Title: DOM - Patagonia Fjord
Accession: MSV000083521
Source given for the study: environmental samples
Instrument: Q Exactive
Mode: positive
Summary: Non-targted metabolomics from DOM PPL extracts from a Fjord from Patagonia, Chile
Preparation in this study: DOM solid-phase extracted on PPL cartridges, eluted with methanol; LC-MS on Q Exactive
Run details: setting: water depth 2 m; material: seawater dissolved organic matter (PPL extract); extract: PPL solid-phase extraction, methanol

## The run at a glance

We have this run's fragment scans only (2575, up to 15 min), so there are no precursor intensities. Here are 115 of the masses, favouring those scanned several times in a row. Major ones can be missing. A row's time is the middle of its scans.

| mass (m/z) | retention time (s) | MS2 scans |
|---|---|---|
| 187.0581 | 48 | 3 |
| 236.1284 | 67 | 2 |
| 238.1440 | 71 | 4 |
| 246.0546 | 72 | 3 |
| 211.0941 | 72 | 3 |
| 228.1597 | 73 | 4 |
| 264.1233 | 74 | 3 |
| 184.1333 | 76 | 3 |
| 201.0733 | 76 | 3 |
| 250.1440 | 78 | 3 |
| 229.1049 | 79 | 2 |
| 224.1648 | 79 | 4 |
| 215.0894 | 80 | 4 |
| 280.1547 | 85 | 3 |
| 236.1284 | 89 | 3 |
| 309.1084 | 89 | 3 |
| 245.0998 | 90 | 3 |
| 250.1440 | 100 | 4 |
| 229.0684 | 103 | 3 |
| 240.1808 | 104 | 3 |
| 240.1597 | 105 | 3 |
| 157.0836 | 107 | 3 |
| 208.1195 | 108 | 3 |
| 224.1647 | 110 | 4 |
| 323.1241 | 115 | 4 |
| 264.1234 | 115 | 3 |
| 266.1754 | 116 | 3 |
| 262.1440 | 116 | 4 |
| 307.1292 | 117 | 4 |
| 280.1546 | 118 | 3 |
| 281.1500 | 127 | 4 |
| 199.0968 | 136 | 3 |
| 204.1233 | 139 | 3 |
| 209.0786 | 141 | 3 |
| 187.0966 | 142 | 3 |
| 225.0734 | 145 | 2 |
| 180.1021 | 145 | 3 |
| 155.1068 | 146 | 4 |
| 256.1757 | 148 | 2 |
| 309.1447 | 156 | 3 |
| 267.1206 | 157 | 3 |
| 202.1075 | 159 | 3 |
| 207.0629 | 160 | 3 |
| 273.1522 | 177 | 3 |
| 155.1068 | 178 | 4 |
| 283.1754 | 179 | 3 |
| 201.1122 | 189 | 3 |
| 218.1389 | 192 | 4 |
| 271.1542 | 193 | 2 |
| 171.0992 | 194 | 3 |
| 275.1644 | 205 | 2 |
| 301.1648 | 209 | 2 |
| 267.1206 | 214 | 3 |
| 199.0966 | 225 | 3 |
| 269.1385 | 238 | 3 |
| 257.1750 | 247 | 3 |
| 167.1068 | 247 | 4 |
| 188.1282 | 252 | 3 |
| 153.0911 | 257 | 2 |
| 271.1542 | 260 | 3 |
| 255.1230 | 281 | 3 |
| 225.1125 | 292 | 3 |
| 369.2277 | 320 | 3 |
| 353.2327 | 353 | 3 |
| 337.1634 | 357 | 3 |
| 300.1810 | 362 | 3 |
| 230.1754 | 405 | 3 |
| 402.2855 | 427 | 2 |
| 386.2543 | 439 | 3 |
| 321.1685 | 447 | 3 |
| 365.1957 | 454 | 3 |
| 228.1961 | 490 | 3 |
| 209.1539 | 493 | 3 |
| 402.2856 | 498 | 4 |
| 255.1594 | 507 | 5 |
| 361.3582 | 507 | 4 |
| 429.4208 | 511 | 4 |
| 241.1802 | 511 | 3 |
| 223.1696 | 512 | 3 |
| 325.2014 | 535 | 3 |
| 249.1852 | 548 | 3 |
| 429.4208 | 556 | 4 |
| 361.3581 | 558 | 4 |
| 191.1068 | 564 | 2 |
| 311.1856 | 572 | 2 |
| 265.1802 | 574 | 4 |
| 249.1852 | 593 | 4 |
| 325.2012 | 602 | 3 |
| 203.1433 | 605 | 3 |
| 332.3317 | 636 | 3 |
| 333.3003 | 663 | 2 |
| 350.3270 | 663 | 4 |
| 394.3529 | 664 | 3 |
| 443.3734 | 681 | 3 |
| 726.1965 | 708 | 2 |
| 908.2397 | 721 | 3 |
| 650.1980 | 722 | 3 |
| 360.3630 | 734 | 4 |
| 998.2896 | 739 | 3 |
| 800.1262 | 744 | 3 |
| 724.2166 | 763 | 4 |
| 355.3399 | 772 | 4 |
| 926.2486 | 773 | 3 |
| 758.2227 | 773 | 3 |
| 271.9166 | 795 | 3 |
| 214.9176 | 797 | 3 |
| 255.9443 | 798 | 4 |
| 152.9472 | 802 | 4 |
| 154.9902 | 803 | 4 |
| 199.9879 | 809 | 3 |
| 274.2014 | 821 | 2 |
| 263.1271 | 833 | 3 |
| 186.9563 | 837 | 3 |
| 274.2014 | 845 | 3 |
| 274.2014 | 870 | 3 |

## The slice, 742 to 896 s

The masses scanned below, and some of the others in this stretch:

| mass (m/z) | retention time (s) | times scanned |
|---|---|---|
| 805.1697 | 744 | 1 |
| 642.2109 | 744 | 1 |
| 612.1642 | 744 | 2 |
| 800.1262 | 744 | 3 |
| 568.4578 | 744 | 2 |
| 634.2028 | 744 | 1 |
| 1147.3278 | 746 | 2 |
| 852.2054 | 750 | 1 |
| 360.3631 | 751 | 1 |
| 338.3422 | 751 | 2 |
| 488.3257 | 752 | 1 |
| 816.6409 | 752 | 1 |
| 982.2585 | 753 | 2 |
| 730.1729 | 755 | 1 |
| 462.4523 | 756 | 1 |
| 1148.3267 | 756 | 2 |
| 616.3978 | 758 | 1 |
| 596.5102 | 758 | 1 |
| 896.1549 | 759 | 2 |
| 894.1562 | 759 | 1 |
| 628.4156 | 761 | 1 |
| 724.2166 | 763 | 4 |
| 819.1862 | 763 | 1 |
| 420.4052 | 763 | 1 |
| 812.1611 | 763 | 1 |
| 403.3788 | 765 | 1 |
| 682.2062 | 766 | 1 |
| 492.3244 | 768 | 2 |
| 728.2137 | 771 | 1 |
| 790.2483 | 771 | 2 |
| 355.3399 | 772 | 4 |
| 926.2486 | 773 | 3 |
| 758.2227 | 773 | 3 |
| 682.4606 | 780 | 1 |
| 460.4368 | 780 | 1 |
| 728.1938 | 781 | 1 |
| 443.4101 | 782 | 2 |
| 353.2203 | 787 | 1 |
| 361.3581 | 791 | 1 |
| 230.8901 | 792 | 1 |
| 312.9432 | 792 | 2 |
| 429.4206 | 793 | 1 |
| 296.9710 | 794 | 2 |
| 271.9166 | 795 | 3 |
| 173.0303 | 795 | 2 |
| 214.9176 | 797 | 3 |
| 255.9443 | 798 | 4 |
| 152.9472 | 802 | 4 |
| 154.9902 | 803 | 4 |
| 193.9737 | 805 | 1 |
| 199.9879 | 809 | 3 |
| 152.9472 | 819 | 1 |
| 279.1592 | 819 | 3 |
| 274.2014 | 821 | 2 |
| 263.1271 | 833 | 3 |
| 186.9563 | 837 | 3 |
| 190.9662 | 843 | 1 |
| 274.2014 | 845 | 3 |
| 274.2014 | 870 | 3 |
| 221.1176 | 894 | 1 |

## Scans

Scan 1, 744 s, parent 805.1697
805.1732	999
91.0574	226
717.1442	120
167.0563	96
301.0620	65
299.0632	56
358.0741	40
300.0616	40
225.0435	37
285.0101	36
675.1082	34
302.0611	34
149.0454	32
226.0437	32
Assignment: Small ions: 167.0563 C6H7N4O2+, 149.0454 C6H5N4O+. No confident formula. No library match.

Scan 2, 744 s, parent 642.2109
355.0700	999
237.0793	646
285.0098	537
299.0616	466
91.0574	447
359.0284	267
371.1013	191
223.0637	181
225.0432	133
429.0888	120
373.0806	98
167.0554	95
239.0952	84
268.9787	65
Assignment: Likely siloxane background ion. Confidence 0.95.

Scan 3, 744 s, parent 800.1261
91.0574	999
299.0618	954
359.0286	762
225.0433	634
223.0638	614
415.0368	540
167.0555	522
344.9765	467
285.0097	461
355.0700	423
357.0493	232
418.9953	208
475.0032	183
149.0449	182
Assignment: Likely siloxane background ion. Confidence 0.95.

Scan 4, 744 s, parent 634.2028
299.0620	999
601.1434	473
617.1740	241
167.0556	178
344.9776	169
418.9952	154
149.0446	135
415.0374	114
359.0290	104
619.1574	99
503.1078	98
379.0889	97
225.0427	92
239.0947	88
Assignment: Likely siloxane background ion. Confidence 0.95.

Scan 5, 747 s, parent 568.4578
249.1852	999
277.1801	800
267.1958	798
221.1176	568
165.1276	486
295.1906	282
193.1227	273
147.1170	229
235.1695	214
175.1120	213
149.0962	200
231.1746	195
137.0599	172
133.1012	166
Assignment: Ion C33H62NO6+, likely [M+NH4]+ of C33H58O6; structure open. Confidence 0.99.
Peak assignments:
137.0599 C8H9O2+
147.1170 C11H15+
165.1276 C11H17O+
175.1120 C12H15O+
193.1227 C12H17O2+
221.1176 C13H17O3+
231.1746 C16H23O+
235.1695 C15H23O2+
249.1852 C16H25O2+
267.1958 C16H27O3+
277.1801 C17H25O3+
295.1906 C17H27O4+

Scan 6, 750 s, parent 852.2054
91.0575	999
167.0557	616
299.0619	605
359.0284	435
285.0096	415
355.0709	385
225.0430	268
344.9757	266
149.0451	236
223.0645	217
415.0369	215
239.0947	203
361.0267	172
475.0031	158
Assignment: Likely siloxane background ion. Confidence 0.95.

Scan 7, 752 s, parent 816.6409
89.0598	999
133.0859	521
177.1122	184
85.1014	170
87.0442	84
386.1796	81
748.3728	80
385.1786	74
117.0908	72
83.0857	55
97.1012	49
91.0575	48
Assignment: Ion C42H90NO13+, likely [M+NH4]+ of C42H86O13; structure open. Confidence 0.95.
Peak assignments:
83.0857 C6H11+
85.1014 C6H13+
87.0442 C4H7O2+
89.0598 C4H9O2+
97.1012 C7H13+
117.0908 C6H13O2+
177.1122 C8H17O4+

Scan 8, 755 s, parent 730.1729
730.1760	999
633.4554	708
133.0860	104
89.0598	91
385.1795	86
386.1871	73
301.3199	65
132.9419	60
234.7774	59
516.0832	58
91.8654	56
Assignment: Small ions: 89.0598 C4H9O2+. No confident formula. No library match.

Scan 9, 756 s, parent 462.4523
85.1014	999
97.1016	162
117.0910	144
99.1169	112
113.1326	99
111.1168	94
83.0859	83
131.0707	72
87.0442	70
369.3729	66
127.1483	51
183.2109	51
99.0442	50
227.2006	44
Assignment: Small ions: 131.0707 C6H11O3+, 127.1483 C9H19+, 117.0910 C6H13O2+, 113.1326 C8H17+, 111.1168 C8H15+, 99.1169 C7H15+, 97.1016 C7H13+, 87.0442 C4H7O2+, 85.1014 C6H13+, 83.0859 C6H11+. No confident formula. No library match.

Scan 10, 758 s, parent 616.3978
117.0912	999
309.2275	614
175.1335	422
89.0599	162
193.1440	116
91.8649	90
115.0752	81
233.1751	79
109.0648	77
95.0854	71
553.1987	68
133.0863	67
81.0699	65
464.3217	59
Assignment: Small ions: 117.0912 C6H13O2+, 115.0752 C6H11O2+, 109.0648 C7H9O+, 95.0854 C7H11+, 89.0599 C4H9O2+, 81.0699 C6H9+. Commonly read as 89.0599 (polyethylene glycol unit), though other structures fit. No confident formula. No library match.

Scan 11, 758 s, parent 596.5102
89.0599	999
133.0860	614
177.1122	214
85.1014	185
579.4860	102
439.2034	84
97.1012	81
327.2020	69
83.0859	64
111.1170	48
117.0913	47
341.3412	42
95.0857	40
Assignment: Ion C32H70NO8+, likely [M+NH4]+ of C32H66O8; structure open. Confidence 0.94.
Peak assignments:
83.0859 C6H11+
85.1014 C6H13+
95.0857 C7H11+
97.1012 C7H13+
111.1170 C8H15+
117.0913 C6H13O2+
327.2020 C14H31O8+
Ranked candidates for C32H66O8 [M+NH4]+:
51% CCCCCCCCCCCCCCCCCCOCCOCCOCCOCCOCCOCCOCCO
49% something else

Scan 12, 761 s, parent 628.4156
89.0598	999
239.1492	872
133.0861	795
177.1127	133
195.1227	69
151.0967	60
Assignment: Small ions: 151.0967 C6H15O4+, 89.0598 C4H9O2+. Commonly read as 89.0598 (polyethylene glycol unit), though other structures fit. No confident formula. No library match.

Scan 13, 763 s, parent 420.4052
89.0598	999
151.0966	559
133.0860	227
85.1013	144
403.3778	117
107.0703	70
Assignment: Ion C24H54NO4+, likely [M+NH4]+ of C24H50O4; structure open. Confidence 0.97.
Peak assignments:
85.1013 C6H13+
107.0703 C4H11O3+
151.0966 C6H15O4+
403.3778 C24H51O4+ (NH3 lost)
Ranked candidates for C24H50O4 [M+NH4]+:
46% 2-[2-(2-octadecoxyethoxy)ethoxy]ethanol, CCCCCCCCCCCCCCCCCCOCCOCCOCCO
6% CC(C)CCCCCCCCCCCCCCCOCCOCCOCCO (in silico)
48% something else

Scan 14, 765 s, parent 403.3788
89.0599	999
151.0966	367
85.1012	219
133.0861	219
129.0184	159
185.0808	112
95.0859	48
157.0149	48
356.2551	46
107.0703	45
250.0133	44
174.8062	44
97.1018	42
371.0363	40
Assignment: Elutes with scan 13, and the two masses fit one molecule, C24H50O4, as [M+NH4]+ there and [M+H]+ here. Tentatively 2-[2-(2-octadecoxyethoxy)ethoxy]ethanol, CCCCCCCCCCCCCCCCCCOCCOCCOCCO or a related isomer (C24H50O4, [M+H]+). Confidence 0.57.
Peak assignments:
85.1012 C6H13+
95.0859 C7H11+
97.1018 C7H13+
107.0703 C4H11O3+
151.0966 C6H15O4+

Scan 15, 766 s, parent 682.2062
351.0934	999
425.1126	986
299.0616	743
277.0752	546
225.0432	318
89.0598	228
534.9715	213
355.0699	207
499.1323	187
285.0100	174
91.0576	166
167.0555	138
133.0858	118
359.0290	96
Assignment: Small ions: 89.0598 C4H9O2+. Commonly read as 89.0598 (polyethylene glycol unit), though other structures fit. No confident formula. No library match.

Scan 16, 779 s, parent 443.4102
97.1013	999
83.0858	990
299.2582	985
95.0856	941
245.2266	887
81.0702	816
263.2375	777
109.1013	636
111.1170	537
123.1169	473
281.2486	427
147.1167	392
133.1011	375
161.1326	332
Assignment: Best ion formula, uncertain: C27H55O4+. Confidence 0.82.
Peak assignments:
81.0702 C6H9+
83.0858 C6H11+
95.0856 C7H11+
97.1013 C7H13+
109.1013 C8H13+
111.1170 C8H15+
123.1169 C9H15+
147.1167 C11H15+
161.1326 C12H17+
299.2582 C18H35O3+

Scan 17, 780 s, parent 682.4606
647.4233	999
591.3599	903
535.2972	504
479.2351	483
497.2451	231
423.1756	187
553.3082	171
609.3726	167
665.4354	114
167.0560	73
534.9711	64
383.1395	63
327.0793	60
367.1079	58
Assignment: Mass differences fit H2O + NH3 to 647.4233. Small ions: 167.0560 C6H7N4O2+. No confident formula. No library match.

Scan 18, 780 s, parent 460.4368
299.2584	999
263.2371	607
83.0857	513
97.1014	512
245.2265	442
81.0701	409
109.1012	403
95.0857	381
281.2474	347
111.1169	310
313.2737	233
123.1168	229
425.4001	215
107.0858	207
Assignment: Best ion formula, uncertain: C27H58NO4+. This ion alone may not settle the call. Confidence 0.79.
Peak assignments:
81.0701 C6H9+
83.0857 C6H11+
95.0857 C7H11+
97.1014 C7H13+
107.0858 C8H11+
109.1012 C8H13+
111.1169 C8H15+
123.1168 C9H15+
245.2265 C18H29+
425.4001 C27H53O3+ (H2O + NH3 lost)

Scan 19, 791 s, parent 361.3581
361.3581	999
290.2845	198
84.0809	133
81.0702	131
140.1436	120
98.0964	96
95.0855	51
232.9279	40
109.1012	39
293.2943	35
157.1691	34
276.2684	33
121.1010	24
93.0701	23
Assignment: Ion C24H45N2+, likely [M+H]+ of C24H44N2; structure open. Confidence 0.93.
Peak assignments:
81.0702 C6H9+
84.0809 C5H10N+
93.0701 C7H9+
95.0855 C7H11+
98.0964 C6H12N+
109.1012 C8H13+
140.1436 C9H18N+
157.1691 C9H21N2+
276.2684 C19H34N+ (C5H11N lost)
290.2845 C20H36N+ (C4H9N lost)
293.2943 C19H37N2+ (C5H8 lost)
361.3581 C24H45N2+ (precursor)

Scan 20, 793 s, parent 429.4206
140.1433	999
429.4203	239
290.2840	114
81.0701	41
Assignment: Ion C29H53N2+, likely [M+H]+ of C29H52N2; structure open. Confidence 0.97.
Peak assignments:
81.0701 C6H9+
140.1433 C9H18N+
290.2840 C20H36N+
429.4203 C29H53N2+ (precursor)
Ranked candidates for C29H52N2 [M+H]+:
43% CC(C)=CCNCCCCN(CC=C(C)C)CC1C(C)=CCC2C(C)(C)CCCC12C
57% something else

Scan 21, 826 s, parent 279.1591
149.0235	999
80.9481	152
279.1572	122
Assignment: Ion C16H23O4+, likely [M+H]+ of C16H22O4; structure open. Confidence 0.73.
Peak assignments:
149.0235 C8H5O3+
279.1572 C16H23O4+ (precursor)

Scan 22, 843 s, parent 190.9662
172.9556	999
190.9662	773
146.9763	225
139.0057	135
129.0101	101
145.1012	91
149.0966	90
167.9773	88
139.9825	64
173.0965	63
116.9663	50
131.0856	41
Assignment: Ion C7H5Cl2O2+, likely [M+H]+ of C7H4Cl2O2; structure open. Confidence 0.97.
Peak assignments:
146.9763 C6H5Cl2+ (CO2 lost)
172.9556 C7H3Cl2O+ (H2O lost)
190.9662 C7H5Cl2O2+ (precursor)
Ranked candidates for C7H4Cl2O2 [M+H]+:
38% 2,4-Dichlorobenzoic acid, O=C(O)c1ccc(Cl)cc1Cl
10% 2,6-dichlorobenzoic acid, O=C(O)c1c(Cl)cccc1Cl
9% 2,5-dichlorobenzoic acid, O=C(O)c1cc(Cl)ccc1Cl
5% 3,4-dichlorobenzoic acid, O=C(O)c1ccc(Cl)c(Cl)c1
5% 2,3-dichlorobenzoic acid, O=C(O)c1cccc(Cl)c1Cl
33% something else

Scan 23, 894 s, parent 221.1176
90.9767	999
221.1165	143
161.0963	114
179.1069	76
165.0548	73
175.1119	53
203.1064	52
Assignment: The ion is C13H17O3+. Much of the strong signal is not assigned to this ion.

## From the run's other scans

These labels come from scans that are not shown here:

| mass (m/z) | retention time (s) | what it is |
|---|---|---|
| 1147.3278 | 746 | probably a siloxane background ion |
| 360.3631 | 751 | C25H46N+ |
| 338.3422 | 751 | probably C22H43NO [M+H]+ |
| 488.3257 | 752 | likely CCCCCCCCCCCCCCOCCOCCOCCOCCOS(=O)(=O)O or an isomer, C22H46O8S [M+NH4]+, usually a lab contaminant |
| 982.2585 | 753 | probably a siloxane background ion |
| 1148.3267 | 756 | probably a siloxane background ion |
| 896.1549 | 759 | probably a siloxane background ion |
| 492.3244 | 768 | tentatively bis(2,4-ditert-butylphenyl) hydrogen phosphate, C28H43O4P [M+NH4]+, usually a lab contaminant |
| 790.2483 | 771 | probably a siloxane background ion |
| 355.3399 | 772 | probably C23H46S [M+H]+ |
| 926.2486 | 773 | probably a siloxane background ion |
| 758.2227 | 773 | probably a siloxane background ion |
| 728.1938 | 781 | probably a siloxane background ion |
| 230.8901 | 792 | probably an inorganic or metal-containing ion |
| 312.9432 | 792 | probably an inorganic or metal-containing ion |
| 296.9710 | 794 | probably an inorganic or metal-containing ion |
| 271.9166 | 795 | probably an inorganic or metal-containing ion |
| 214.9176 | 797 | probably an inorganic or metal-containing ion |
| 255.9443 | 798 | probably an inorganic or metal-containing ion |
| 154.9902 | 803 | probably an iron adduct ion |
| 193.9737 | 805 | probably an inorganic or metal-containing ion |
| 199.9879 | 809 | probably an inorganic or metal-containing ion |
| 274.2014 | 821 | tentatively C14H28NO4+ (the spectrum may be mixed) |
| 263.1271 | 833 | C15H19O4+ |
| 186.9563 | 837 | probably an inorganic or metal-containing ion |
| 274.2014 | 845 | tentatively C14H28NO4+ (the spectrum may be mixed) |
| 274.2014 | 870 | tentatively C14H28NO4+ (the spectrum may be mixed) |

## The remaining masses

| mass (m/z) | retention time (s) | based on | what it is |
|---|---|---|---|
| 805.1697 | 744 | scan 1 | unknown |
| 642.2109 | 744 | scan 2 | probably a siloxane background ion |
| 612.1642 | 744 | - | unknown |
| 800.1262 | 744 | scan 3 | probably a siloxane background ion |
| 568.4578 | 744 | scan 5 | probably C33H58O6 [M+NH4]+ |
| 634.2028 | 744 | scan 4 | probably a siloxane background ion |
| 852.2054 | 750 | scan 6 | probably a siloxane background ion |
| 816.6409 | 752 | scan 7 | probably C42H86O13 [M+NH4]+ |
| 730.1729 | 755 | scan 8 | unknown |
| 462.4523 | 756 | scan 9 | unknown |
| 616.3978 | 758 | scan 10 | unknown |
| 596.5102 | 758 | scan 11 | probably C32H66O8 [M+NH4]+ |
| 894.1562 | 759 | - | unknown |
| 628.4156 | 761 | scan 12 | unknown |
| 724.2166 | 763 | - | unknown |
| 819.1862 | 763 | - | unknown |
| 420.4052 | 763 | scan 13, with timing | probably [M+NH4]+ of the molecule that gives 403.3788 (tentatively 2-[2-(2-octadecoxyethoxy)ethoxy]ethanol or an isomer), usually a lab contaminant |
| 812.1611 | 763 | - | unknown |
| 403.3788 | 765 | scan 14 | tentatively 2-[2-(2-octadecoxyethoxy)ethoxy]ethanol or an isomer, C24H50O4 [M+H]+, usually a lab contaminant |
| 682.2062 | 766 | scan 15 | unknown |
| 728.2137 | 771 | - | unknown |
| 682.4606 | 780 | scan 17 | unknown |
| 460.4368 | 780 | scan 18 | tentatively C27H58NO4+ |
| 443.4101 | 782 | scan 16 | tentatively C27H55O4+ |
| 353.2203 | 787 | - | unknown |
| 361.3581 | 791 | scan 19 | probably C24H44N2 [M+H]+ |
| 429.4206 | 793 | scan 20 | probably C29H52N2 [M+H]+ |
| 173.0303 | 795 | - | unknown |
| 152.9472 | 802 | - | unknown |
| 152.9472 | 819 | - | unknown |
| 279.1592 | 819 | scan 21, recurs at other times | probably C16H22O4 [M+H]+ (perhaps background, or a peak's tail) |
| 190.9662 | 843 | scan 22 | probably C7H4Cl2O2 [M+H]+ |
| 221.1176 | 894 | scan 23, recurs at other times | probably C13H17O3+ (the spectrum may be mixed) (perhaps background, or a peak's tail) |

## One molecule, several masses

- At 765 s, 2 masses probably come from one molecule, tentatively 2-[2-(2-octadecoxyethoxy)ethoxy]ethanol or an isomer (C24H50O4), usually a lab contaminant: 403.3788 [M+H]+ and 420.4052 [M+NH4]+.